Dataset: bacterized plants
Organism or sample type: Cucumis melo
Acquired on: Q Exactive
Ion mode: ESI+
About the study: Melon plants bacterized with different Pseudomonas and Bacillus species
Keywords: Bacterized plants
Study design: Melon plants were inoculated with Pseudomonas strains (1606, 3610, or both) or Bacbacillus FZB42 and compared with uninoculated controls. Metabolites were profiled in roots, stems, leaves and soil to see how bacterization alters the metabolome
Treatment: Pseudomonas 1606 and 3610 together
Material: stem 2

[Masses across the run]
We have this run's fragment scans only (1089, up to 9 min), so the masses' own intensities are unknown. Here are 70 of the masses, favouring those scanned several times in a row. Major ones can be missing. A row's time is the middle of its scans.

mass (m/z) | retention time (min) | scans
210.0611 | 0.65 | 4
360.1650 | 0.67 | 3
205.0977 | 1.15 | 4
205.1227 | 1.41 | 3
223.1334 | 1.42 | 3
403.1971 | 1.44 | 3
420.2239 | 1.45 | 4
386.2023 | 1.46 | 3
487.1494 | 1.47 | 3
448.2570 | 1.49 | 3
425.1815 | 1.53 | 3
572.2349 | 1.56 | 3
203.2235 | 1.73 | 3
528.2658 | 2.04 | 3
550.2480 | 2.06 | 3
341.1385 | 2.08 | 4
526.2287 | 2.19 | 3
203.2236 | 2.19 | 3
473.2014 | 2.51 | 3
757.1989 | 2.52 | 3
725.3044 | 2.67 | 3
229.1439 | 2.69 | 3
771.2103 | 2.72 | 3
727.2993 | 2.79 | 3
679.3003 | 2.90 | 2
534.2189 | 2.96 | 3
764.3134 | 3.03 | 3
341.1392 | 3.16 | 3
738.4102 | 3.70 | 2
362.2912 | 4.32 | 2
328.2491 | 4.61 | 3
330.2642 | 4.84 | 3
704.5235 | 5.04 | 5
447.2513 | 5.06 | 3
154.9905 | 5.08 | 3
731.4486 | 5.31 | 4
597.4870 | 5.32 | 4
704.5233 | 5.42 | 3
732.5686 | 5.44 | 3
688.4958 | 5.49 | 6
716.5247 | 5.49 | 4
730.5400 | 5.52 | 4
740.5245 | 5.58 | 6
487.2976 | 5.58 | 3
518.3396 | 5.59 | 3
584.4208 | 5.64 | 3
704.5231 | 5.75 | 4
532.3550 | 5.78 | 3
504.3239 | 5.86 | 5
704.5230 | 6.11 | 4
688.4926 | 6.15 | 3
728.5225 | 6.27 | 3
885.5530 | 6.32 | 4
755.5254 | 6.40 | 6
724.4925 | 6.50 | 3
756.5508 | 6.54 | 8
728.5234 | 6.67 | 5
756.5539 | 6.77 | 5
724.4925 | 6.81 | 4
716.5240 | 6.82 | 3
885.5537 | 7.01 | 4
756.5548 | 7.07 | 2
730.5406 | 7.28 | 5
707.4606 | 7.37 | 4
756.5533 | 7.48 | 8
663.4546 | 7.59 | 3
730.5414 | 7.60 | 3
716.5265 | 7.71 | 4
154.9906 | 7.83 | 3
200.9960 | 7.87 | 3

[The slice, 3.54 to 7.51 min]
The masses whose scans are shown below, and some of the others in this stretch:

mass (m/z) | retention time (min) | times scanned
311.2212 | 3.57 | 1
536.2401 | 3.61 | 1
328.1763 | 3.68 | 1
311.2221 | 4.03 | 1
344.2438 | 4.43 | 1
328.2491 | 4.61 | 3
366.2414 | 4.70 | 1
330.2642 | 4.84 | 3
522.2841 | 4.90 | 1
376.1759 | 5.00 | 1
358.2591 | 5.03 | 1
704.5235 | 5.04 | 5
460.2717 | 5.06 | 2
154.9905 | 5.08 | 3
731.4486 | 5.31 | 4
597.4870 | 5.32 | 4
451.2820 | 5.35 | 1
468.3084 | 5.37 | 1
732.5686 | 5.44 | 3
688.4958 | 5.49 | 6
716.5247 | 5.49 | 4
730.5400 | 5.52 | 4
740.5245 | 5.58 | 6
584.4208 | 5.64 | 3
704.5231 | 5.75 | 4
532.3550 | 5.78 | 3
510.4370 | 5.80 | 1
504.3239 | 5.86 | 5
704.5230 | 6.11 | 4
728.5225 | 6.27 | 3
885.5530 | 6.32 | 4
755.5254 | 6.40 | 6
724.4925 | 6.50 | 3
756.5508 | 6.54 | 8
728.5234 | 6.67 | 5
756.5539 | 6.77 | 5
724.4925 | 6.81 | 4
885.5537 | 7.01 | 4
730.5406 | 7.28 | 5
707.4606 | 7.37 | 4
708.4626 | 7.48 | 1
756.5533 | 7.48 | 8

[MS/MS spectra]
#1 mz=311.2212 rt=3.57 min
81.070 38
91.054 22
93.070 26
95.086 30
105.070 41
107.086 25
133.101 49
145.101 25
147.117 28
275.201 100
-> Composition C18H31O4+; not identified further. Class: Fatty Acyls.

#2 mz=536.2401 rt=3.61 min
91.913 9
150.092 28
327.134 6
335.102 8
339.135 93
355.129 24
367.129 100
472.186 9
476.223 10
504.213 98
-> Likely formula C29H33N3O7 ([M+H]+, ion C29H34N3O7+). Class: Tetrapyrroles and derivatives.

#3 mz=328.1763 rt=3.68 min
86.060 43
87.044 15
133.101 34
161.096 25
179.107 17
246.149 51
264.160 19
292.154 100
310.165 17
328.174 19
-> Composition C16H26NO6+; not identified further.

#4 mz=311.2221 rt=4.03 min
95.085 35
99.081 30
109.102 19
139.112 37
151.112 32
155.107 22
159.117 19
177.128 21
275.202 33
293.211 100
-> Composition C18H31O4+; not identified further.

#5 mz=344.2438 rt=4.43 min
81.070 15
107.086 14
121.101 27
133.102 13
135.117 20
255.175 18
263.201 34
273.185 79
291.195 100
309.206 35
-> Fragments: 309.206 C18H29O4+, 291.195 C18H27O3+, 273.185 C18H25O2+. Likely formula C18H30O5 ([M+NH4]+, ion C18H34NO5+).

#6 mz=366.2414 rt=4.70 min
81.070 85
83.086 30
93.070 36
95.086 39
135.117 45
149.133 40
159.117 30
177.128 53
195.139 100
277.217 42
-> Low-mass fragments fit 149.133 C11H17+, 135.117 C10H15+, 95.086 C7H11+, 93.070 C7H9+, 81.070 C6H9+. No confident formula. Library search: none.

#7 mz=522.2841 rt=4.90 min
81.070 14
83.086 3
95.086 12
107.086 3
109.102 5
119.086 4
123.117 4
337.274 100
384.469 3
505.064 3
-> Composition C24H45NO9P+; not identified further. Class: Glycerophospholipids.

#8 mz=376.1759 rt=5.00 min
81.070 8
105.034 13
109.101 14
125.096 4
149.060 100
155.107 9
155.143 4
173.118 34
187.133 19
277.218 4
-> Precursor ion composition C20H26NO6+; no structure assigned.

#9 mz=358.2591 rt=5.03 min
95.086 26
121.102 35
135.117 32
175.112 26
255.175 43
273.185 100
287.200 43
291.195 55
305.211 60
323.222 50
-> Assigned ions: 305.211 C19H29O3+, 273.185 C18H25O2+. Likely formula C19H32O5 ([M+NH4]+, ion C19H36NO5+). Class: Fatty Acyls.

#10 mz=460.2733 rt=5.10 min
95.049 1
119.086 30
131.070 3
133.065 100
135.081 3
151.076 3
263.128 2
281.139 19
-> Level 4: C23H42NO6S+.

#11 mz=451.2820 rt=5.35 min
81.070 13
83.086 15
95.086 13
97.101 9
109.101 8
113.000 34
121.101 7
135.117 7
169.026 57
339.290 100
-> Fragments: 339.290 C21H39O3+, 169.026 C4H10O5P+, 113.000 CH6O4P+, 95.086 C7H11+, 83.086 C6H11+, 81.070 C6H9+. [M+H]+ of C22H43O7P; a weak lead is CCCCCCCCC=CCCCCCCCC(=O)OCC(O)COP(=O)(O)OC or something close to it. Class: Glycerophospholipids.

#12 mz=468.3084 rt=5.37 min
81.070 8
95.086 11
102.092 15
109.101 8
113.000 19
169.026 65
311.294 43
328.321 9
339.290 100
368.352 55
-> Appears at about the same time as scan 11, and the two masses fit one molecule, C22H43O7P, as [M+H]+ there and [M+NH4]+ here. So this ion is probably C22H47NO7P+.
Ranked candidates for C22H43O7P [M+NH4]+: CCCCCCCCC=CCCCCCCCC(=O)OCC(O)COP(=O)(O)OC, p=49%; CCCCCCCCC=CCCCCCCCC(=O)OC(CO)COP(=O)(O)OC, p=7%; not listed, p=44%

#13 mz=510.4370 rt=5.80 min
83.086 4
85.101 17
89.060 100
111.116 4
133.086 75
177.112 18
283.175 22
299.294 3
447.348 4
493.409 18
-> Likely formula C27H56O7 ([M+NH4]+, ion C27H60NO7+). Class: Organooxygen compounds.
Ranked candidates for C27H56O7 [M+NH4]+: CCCCCCCCCCCCCCCOCCOCCOCCOCCOCCOCCO, p=50%; not listed, p=50%

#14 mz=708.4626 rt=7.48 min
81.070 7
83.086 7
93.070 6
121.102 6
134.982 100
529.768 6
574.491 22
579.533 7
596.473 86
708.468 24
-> Low-mass fragments fit 121.102 C9H13+, 93.070 C7H9+, 83.086 C6H11+, 81.070 C6H9+. No confident formula. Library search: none.

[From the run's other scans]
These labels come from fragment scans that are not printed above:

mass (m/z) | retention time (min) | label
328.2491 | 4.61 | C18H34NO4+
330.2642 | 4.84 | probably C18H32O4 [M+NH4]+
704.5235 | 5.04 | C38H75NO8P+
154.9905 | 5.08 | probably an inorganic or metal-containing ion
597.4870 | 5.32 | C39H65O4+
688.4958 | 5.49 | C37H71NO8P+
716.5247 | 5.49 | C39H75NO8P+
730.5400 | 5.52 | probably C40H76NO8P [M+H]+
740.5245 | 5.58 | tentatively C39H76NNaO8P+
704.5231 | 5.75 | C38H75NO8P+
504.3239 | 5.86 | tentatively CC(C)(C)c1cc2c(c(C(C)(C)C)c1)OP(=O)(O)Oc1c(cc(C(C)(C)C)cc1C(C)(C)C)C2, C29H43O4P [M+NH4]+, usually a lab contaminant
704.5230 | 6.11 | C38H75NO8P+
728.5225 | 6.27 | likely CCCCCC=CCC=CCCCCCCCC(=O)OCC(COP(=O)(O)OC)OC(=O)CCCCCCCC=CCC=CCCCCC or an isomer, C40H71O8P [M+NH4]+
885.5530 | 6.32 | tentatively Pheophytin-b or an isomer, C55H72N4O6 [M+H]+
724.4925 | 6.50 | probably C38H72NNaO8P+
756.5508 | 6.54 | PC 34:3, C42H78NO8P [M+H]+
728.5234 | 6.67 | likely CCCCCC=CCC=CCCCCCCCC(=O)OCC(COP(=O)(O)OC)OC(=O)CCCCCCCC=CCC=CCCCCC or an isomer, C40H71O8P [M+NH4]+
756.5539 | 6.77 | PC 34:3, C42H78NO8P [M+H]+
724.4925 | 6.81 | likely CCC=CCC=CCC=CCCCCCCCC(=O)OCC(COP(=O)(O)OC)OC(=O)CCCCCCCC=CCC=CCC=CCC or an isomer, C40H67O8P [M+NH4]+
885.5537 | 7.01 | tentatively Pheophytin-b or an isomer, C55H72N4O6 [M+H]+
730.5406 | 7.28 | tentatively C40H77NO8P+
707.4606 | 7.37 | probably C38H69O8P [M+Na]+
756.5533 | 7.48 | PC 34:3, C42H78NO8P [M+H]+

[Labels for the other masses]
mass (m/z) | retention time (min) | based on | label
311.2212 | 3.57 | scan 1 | C18H31O4+
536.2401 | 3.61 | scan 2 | probably C29H33N3O7 [M+H]+
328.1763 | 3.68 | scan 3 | C16H26NO6+
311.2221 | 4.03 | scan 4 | C18H31O4+
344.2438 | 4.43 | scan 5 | probably C18H30O5 [M+NH4]+
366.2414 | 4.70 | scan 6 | unlabelled
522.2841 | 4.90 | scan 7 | C24H45NO9P+
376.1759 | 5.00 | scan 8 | C20H26NO6+
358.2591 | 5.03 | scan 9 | probably C19H32O5 [M+NH4]+
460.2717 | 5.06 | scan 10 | C23H42NO6S+
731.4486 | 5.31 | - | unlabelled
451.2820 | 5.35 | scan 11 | tentatively CCCCCCCCC=CCCCCCCCC(=O)OCC(O)COP(=O)(O)OC or an isomer, C22H43O7P [M+H]+
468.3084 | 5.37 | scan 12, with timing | probably [M+NH4]+ of the molecule that gives 451.2820 (tentatively CCCCCCCCC=CCCCCCCCC(=O)OCC(O)COP(=O)(O)OC or an isomer)
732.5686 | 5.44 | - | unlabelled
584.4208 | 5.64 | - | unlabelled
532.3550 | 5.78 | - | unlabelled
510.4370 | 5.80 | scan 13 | probably C27H56O7 [M+NH4]+
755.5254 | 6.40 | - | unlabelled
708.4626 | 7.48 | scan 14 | unlabelled

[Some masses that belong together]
- At 5.35 min, 2 masses probably come from one molecule, tentatively CCCCCCCCC=CCCCCCCCC(=O)OCC(O)COP(=O)(O)OC or an isomer (C22H43O7P): 451.2820 [M+H]+ and 468.3084 [M+NH4]+.